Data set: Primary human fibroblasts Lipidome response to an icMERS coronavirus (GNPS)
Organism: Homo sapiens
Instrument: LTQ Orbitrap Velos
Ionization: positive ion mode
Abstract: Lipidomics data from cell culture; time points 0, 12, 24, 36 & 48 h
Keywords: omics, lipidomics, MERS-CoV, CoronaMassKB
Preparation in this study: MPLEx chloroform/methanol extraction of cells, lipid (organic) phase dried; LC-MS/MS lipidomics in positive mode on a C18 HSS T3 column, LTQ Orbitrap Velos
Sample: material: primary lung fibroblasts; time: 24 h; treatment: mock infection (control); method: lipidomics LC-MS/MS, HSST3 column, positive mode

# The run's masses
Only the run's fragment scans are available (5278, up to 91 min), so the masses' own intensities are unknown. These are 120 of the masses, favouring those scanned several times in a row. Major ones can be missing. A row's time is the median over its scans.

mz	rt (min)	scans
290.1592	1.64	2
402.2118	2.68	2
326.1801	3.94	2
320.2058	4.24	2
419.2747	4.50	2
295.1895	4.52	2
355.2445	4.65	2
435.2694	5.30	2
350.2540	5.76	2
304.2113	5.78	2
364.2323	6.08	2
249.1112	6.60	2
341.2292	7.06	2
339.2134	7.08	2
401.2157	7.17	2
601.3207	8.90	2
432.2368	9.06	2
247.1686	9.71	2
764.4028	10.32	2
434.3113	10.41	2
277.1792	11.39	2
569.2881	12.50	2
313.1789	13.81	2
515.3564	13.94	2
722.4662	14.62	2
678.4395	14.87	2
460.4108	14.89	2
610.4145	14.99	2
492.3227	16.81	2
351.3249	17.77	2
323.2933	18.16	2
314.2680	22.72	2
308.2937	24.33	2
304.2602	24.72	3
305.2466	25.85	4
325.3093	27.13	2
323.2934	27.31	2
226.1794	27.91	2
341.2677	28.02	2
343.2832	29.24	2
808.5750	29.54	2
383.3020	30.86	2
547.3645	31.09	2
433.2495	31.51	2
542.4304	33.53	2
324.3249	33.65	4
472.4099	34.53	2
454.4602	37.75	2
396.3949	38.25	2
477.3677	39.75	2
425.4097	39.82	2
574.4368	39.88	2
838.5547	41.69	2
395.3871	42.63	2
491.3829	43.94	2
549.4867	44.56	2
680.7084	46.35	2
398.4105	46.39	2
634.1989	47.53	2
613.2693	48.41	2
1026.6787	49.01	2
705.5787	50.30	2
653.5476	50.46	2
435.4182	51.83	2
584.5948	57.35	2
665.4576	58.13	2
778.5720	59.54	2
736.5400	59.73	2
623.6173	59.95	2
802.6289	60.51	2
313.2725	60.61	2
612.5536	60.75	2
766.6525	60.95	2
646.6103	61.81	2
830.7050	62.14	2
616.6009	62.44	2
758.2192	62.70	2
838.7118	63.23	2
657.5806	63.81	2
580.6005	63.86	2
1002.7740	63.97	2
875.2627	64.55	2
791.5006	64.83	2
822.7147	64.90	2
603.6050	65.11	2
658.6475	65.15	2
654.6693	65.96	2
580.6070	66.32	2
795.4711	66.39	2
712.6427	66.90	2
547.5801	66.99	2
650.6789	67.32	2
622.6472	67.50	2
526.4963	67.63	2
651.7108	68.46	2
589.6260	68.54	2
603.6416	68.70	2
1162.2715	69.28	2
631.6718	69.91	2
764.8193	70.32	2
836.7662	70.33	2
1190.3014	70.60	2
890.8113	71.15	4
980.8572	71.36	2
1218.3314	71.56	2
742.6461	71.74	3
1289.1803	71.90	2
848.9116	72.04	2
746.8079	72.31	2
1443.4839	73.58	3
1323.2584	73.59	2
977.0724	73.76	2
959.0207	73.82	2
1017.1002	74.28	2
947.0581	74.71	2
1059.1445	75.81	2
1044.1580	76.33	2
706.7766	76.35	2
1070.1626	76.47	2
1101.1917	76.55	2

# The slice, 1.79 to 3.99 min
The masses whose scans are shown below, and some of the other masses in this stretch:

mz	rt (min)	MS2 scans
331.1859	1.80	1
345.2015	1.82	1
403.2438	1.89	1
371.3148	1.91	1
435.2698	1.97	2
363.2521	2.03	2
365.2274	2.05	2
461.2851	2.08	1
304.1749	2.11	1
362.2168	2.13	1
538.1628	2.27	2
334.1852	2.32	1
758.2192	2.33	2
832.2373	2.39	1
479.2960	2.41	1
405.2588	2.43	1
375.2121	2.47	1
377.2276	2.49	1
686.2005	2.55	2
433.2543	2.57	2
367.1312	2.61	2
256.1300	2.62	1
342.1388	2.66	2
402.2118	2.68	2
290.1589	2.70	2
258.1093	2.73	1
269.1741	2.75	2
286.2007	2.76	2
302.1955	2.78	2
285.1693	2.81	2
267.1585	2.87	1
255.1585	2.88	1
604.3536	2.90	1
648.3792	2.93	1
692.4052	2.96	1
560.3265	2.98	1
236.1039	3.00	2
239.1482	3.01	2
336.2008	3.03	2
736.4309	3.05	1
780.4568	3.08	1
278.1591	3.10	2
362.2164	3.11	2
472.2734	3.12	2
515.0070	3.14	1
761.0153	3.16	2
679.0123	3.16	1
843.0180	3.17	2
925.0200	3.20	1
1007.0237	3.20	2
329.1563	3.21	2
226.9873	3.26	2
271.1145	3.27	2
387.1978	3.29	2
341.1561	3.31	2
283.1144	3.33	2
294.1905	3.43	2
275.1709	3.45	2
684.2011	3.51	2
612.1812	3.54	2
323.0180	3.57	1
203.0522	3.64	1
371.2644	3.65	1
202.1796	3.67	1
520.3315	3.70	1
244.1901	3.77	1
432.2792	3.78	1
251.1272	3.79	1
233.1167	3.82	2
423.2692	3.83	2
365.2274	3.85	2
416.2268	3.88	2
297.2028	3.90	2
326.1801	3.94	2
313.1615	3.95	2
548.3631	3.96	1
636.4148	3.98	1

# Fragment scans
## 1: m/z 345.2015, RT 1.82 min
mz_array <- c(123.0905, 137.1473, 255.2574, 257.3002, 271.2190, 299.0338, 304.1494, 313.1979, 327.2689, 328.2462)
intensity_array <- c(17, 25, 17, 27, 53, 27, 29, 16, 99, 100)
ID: Small ions: 123.0905 C7H11N2+. No confident formula. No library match.

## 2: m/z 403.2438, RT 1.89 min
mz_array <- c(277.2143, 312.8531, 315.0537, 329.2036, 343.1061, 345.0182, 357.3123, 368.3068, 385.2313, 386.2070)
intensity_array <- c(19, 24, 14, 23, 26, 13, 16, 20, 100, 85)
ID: Best ion formula, uncertain: C22H36NaO5+.

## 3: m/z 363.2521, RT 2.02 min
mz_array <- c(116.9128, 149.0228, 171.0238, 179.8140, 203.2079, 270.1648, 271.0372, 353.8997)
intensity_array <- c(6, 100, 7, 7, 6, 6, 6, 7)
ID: [M+H]+ of C22H34O4; a weak lead is Diheptyl phthalate, CCCCCCCOC(=O)c1ccccc1C(=O)OCCCCCCC or something close to it. Likely class: Benzene and substituted derivatives.
Structure candidates for C22H34O4 [M+H]+, most likely first:
  Diheptyl phthalate, CCCCCCCOC(=O)c1ccccc1C(=O)OCCCCCCC: 0.35
  Diisoheptyl phthalate, CC(C)CCCCOC(=O)c1ccccc1C(=O)OCCCCC(C)C: 0.06
  none of these: 0.59
Peak assignments:
  149.0228: C8H5O3+

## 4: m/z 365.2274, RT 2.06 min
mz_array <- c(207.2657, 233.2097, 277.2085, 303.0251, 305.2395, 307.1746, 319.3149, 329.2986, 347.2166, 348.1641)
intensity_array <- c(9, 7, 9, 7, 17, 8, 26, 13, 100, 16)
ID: Neutral losses: H2O to 347.2166. Formula candidates: C16H33N2O7+ 0.39. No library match.

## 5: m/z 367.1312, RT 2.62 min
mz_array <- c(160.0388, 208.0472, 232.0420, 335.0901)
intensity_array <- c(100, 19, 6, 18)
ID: [M+H]+ of C17H22N2O5S; best candidate, uncertain: COC(=O)C(NC(=O)Cc1ccccc1)C1NC(C(=O)O)C(C)(C)S1. A better scan would help confirm this.
Structure candidates for C17H22N2O5S [M+H]+, most likely first:
  COC(=O)C(NC(=O)Cc1ccccc1)C1NC(C(=O)O)C(C)(C)S1: 0.67
  none of these: 0.33
Peak assignments:
  232.0420: C12H10NO2S+
  208.0472: C9H8N2O4+•
  160.0388: C9H6NO2+

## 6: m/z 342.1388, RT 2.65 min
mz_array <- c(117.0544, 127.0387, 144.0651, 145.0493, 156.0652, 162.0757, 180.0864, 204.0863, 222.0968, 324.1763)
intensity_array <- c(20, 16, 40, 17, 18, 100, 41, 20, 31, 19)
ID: Neutral losses: C6H10O5 to 180.0864, C6H12O6 to 162.0757. Formula candidates: C12H24NO10+ 0.65. Under C12H24NO10+: assigned product ions: 222.0968 C8H16NO6+, 204.0863 C8H14NO5+, 180.0864 C6H14NO5+, 162.0757 C6H12NO4+, 156.0652 C7H10NO3+, 145.0493 C6H9O4+, 127.0387 C6H7O3+, 117.0544 C5H9O3+. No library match. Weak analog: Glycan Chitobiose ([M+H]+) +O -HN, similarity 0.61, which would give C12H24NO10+.

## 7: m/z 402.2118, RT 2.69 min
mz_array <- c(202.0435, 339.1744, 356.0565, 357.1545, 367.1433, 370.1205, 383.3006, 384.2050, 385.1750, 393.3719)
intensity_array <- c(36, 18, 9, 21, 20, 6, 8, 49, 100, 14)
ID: Ion formula C19H32NO8+; adduct and structure open. A better scan would help confirm this.

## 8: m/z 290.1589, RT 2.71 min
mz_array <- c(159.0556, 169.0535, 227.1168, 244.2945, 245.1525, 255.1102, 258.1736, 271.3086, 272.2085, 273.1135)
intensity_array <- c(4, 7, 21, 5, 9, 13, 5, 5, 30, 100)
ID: Ion formula C13H24NO6+; adduct and structure open. A better scan would help confirm this. Much of the strong signal is not assigned to this ion.

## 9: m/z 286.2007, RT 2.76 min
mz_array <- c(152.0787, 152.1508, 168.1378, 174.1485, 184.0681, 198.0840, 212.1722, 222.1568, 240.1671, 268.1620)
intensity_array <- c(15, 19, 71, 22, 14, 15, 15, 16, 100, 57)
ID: Best ion formula, uncertain: C15H28NO4+. A better scan would help confirm this. Much of the strong signal is not assigned to this ion.

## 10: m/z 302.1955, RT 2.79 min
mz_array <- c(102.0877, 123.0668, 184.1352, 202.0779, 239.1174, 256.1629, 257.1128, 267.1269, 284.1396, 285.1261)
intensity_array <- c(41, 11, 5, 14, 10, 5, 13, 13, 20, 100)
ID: Ion formula C15H28NO5+; adduct and structure open. A better scan would help confirm this. Much of the strong signal is not assigned to this ion.

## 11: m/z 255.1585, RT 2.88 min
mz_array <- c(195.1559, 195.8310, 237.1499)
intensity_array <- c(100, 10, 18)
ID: Ion formula C14H23O4+; adduct and structure open. A better scan would help confirm this. Much of the strong signal is not assigned to this ion.

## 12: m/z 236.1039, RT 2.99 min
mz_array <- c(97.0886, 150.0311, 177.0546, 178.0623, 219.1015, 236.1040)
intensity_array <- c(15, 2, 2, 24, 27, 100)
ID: Formula candidates: C9H19NO4P+ 0.17; C14H15NNaO+ 0.15. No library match.

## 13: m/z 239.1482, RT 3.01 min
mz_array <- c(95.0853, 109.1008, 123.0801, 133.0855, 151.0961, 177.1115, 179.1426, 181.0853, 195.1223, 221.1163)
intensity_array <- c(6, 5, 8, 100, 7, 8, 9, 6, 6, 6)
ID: [M+H]+ of C10H22O6, probably pentaethylene glycol, OCCOCCOCCOCCOCCO. Likely class: Organooxygen compounds.
Structure candidates for C10H22O6 [M+H]+, most likely first:
  pentaethylene glycol, OCCOCCOCCOCCOCCO: 0.86
  none of these: 0.14
Peak assignments:
  195.1223: C8H19O5+
  177.1115: C8H17O4+ from *CCOCCOCCOCCO
  151.0961: C6H15O4+ from *OCCOCCOCCO
  133.0855: C6H13O3+ from *CCOCCOCCO
  123.0801: C8H11O+
  109.1008: C8H13+
  95.0853: C7H11+

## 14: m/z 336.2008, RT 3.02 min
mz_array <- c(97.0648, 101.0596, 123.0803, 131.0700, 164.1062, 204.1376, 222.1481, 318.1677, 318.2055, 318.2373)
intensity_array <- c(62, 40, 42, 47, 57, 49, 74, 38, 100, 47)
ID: Best ion formula, uncertain: C15H30NO7+. Another ion of the same compound would help confirm this.
Peak assignments:
  222.1481: C13H20NO2+
  204.1376: C13H18NO+
  164.1062: C10H14NO+
  131.0700: C6H11O3+
  123.0803: C8H11O+
  101.0596: C5H9O2+
  97.0648: C6H9O+

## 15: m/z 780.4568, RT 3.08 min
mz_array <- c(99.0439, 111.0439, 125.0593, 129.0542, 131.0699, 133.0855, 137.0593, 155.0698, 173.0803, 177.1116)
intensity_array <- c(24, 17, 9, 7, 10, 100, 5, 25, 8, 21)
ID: Small ions: 111.0439 C6H7O2+, 99.0439 C5H7O2+. No confident formula. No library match.

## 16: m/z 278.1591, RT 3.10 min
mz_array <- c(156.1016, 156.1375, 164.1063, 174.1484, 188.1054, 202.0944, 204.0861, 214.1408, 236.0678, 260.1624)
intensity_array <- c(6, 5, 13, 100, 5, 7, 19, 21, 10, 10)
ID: Small ions: 156.1016 C8H14NO2+. Formula candidates: C12H24NO6+ 0.43. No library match.

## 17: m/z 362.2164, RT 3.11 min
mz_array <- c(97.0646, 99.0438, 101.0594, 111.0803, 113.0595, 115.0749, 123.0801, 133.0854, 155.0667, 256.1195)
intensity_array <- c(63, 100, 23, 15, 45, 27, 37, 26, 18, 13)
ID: Best ion formula, uncertain: C17H32NO7+.
Structure candidates for C17H28O7 [M+NH4]+, most likely first:
  [6-oxo-6-(2-prop-2-enoyloxyethoxy)hexyl] 6-hydroxyhexanoate, C=CC(=O)OCCOC(=O)CCCCCOC(=O)CCCCCO: 0.31
  Monic acid A, CC(=CC(=O)O)CC1OCC(CC2OC2C(C)C(C)O)C(O)C1O: 0.08
  none of these: 0.61
Peak assignments:
  133.0854: C6H13O3+
  123.0801: C8H11O+
  115.0749: C6H11O2+
  113.0595: C6H9O2+
  111.0803: C7H11O+
  101.0594: C5H9O2+
  99.0438: C5H7O2+
  97.0646: C6H9O+

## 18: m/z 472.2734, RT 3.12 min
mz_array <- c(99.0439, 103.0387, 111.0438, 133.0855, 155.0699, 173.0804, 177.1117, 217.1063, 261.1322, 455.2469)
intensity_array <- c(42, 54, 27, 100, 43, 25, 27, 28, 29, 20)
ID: Likely formula C20H38O11 ([M+NH4]+, ion C20H42NO11+).
Peak assignments:
  455.2469: C20H39O11+
  217.1063: C10H17O5+
  177.1117: C8H17O4+
  173.0804: C8H13O4+
  155.0699: C8H11O3+
  133.0855: C6H13O3+
  111.0438: C6H7O2+
  103.0387: C4H7O3+
  99.0439: C5H7O2+

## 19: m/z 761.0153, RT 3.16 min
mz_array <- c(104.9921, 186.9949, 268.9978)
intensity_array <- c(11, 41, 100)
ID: Reads as salt cluster ion (C18H27O18Na10+).

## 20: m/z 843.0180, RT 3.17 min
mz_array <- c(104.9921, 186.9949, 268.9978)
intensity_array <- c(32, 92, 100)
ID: Reads as salt cluster ion (C20H30O20Na11+).

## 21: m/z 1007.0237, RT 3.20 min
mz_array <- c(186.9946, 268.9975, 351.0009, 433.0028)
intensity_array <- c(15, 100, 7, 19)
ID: Reads as salt cluster ion (C24H36O24Na13+).

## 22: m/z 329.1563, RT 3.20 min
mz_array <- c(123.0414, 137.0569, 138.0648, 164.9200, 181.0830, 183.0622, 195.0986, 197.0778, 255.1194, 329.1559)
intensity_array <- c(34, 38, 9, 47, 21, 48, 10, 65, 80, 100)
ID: Best ion formula, uncertain: C14H26NaO7+. A better scan would help confirm this.
Peak assignments:
  329.1559: C14H26NaO7+ precursor
  255.1194: C11H20NaO5+
  197.0778: C8H14NaO4+
  195.0986: C9H16NaO3+
  183.0622: C7H12NaO4+
  181.0830: C8H14NaO3+
  137.0569: C6H10NaO2+
  123.0414: C5H8NaO2+

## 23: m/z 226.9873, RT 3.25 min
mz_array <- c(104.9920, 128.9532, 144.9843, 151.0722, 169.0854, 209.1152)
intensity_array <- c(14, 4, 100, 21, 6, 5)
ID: Reads as salt cluster ion (C4H7O5Na4+).

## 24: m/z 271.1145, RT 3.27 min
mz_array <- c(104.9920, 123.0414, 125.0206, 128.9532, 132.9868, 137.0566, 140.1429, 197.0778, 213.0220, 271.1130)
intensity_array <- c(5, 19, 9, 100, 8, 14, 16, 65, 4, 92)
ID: Best ion formula, uncertain: C11H20NaO6+. This spectrum alone may not be enough to confirm it.

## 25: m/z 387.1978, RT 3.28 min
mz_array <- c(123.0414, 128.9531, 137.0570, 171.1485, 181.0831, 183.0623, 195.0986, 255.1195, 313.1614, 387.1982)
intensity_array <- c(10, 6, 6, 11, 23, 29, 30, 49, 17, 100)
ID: Likely formula C17H32O8 ([M+Na]+, ion C17H32NaO8+).
Peak assignments:
  387.1982: C17H32NaO8+ precursor
  313.1614: C14H26NaO6+
  255.1195: C11H20NaO5+
  195.0986: C9H16NaO3+
  183.0623: C7H12NaO4+
  181.0831: C8H14NaO3+
  137.0570: C6H10NaO2+
  123.0414: C5H8NaO2+

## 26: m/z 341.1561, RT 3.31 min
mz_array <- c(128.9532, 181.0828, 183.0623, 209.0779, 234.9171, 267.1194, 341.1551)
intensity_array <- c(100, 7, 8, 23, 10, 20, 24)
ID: Best ion formula, uncertain: C15H26NaO7+. This spectrum alone may not be enough to confirm it. Much of the strong signal is not assigned to this ion.

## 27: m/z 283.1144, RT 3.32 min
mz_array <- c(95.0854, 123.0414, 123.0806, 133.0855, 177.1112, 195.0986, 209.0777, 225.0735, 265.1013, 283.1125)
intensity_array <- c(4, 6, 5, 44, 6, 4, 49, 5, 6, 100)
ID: Small ions: 123.0806 C8H11O+, 95.0854 C7H11+. Formula candidates: C12H20NaO6+ 0.44. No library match.

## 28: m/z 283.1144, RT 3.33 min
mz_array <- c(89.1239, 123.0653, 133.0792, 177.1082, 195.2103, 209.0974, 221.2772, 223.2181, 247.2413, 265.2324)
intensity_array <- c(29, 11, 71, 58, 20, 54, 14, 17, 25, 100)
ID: Ion formula C12H20NaO6+; adduct and structure open. A better scan would help confirm this. Much of the strong signal is not assigned to this ion.

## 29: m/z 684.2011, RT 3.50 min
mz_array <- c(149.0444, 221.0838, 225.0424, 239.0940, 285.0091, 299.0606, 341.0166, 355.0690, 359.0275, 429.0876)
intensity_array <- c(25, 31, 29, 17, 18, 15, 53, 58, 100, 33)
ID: Likely siloxane background ion.

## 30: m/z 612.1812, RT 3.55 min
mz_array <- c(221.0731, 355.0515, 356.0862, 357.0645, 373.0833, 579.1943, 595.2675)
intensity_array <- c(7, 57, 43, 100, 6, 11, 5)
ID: Formula candidates: C27H35NO13P+ 0.09. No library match.

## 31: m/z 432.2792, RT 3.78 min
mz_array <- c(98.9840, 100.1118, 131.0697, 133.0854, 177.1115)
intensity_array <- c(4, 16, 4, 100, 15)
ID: [M+NH4]+ of C18H38O10, probably Nonaethylene glycol, OCCOCCOCCOCCOCCOCCOCCOCCOCCO. Likely class: Organooxygen compounds.
Structure candidates for C18H38O10 [M+NH4]+, most likely first:
  Nonaethylene glycol, OCCOCCOCCOCCOCCOCCOCCOCCOCCO: 0.75
  none of these: 0.25
Peak assignments:
  177.1115: C8H17O4+ from *CCOCCOCCOCCO
  133.0854: C6H13O3+ from *CCOCCOCCO
  131.0697: C6H11O3+

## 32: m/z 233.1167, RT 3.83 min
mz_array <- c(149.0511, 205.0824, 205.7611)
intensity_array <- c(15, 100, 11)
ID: Ion formula C14H17O3+; adduct and structure open. A better scan would help confirm this. Much of the strong signal is not assigned to this ion.

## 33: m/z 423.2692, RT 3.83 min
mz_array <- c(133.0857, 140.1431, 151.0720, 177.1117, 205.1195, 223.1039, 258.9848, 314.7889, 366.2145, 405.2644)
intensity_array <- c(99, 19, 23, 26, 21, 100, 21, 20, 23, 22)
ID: Small ions: 140.1431 C9H18N+, 133.0857 C6H13O3+. No confident formula. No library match.

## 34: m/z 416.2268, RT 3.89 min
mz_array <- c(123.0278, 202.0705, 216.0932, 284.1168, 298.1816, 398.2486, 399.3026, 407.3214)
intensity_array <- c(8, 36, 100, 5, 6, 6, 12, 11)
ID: Likely formula C20H33NO8 ([M+H]+, ion C20H34NO8+). A better scan would help confirm this.
Structure candidates for C20H33NO8 [M+H]+, most likely first:
  COC(=O)CCC(=O)OCCN1C(C)(C)CC(OC(=O)CCC(=O)O)CC1(C)C (in silico): 0.16
  none of these: 0.84
Peak assignments:
  216.0932: C17H12+•
  202.0705: C8H12NO5+
  123.0278: C3H7O5+

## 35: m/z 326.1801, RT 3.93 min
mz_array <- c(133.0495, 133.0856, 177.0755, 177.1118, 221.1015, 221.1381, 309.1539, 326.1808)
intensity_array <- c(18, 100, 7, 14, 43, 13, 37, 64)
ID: [M+NH4]+ of C13H24O8; best candidate, uncertain: 1,3,6,9,12,15,18-heptaoxacycloicosan-2-one, O=C1OCCOCCOCCOCCOCCOCCO1.
Structure candidates for C13H24O8 [M+NH4]+, most likely first:
  1,3,6,9,12,15,18-heptaoxacycloicosan-2-one, O=C1OCCOCCOCCOCCOCCOCCO1: 0.70
  1,4,7,10,13,16-hexaoxacyclooctadecane-2-carboxylic acid, O=C(O)C1COCCOCCOCCOCCOCCO1: 0.05
  none of these: 0.25
Peak assignments:
  326.1808: C13H28NO8+ precursor
  309.1539: C13H25O8+
  221.1381: C10H21O5+
  221.1015: C9H17O6+
  177.1118: C8H17O4+
  177.0755: C7H13O5+
  133.0856: C6H13O3+
  133.0495: C5H9O4+

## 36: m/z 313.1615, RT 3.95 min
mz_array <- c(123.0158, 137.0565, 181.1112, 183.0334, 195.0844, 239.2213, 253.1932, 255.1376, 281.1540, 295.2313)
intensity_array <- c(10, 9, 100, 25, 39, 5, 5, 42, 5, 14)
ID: Best ion formula, uncertain: C14H26NaO6+. A better scan would help confirm this. Much of the strong signal is not assigned to this ion.

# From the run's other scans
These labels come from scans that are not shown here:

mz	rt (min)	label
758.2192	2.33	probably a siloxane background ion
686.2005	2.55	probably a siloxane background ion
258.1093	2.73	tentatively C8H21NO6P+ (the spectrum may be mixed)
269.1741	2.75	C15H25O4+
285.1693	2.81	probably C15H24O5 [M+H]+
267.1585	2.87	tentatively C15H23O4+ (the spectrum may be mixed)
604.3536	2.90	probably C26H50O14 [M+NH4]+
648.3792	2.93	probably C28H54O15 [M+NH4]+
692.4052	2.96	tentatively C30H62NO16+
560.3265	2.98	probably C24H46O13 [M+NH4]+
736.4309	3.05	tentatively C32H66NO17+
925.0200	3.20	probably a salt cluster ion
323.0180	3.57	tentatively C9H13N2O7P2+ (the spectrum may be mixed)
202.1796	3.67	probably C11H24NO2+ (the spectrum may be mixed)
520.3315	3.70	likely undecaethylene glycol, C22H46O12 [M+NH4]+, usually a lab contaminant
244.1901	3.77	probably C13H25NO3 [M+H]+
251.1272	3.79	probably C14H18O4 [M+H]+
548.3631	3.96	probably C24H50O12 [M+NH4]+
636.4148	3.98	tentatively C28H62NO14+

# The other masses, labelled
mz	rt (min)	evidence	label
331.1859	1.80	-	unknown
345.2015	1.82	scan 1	unknown
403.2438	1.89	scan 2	tentatively C22H36NaO5+
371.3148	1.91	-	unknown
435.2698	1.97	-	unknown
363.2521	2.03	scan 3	tentatively Diheptyl phthalate or an isomer, C22H34O4 [M+H]+, usually a lab contaminant
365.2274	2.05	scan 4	unknown
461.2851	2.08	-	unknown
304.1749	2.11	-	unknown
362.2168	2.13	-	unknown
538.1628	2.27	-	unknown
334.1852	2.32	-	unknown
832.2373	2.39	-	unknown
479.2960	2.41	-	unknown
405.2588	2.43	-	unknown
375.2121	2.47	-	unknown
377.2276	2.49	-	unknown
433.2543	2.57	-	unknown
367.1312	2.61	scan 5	tentatively COC(=O)C(NC(=O)Cc1ccccc1)C1NC(C(=O)O)C(C)(C)S1, C17H22N2O5S [M+H]+
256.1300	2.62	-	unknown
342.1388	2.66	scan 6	unknown
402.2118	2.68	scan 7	probably C19H32NO8+
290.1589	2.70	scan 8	probably C13H24NO6+ (the spectrum may be mixed)
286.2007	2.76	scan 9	tentatively C15H28NO4+ (the spectrum may be mixed)
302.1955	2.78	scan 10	probably C15H28NO5+ (the spectrum may be mixed)
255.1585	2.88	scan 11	probably C14H23O4+ (the spectrum may be mixed)
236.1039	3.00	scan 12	unknown
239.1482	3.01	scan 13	likely pentaethylene glycol, C10H22O6 [M+H]+, usually a lab contaminant
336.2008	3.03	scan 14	tentatively C15H30NO7+
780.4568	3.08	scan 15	unknown
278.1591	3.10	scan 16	unknown
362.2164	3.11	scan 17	tentatively C17H32NO7+
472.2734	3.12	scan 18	probably C20H38O11 [M+NH4]+
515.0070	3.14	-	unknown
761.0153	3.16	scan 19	probably a salt cluster ion
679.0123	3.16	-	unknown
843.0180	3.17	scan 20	probably a salt cluster ion
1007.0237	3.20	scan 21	probably a salt cluster ion
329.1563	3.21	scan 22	tentatively C14H26NaO7+
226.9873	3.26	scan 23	probably a salt cluster ion
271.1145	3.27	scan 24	tentatively C11H20NaO6+
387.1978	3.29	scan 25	probably C17H32O8 [M+Na]+
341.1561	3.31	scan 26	tentatively C15H26NaO7+ (the spectrum may be mixed)
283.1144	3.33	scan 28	probably C12H20NaO6+ (the spectrum may be mixed)
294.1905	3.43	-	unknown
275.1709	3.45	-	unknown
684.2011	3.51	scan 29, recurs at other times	probably a siloxane background ion (perhaps background, or a peak's tail)
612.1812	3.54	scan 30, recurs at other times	unknown (perhaps background, or a peak's tail)
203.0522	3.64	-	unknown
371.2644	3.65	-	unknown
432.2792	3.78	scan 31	likely Nonaethylene glycol, C18H38O10 [M+NH4]+, usually a lab contaminant
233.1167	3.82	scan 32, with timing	probably [M+H-H2O]+ of the molecule that gives 251.1272 (C14H18O4)
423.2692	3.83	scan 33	unknown
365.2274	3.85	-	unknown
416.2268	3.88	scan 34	probably C20H33NO8 [M+H]+
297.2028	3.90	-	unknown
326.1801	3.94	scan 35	tentatively 1,3,6,9,12,15,18-heptaoxacycloicosan-2-one, C13H24O8 [M+NH4]+, usually a lab contaminant
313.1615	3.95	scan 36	tentatively C14H26NaO6+ (the spectrum may be mixed)

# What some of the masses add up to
- At 3.79 min, 2 masses probably come from one molecule, C14H18O4: 251.1272 [M+H]+ and 233.1167 [M+H-H2O]+.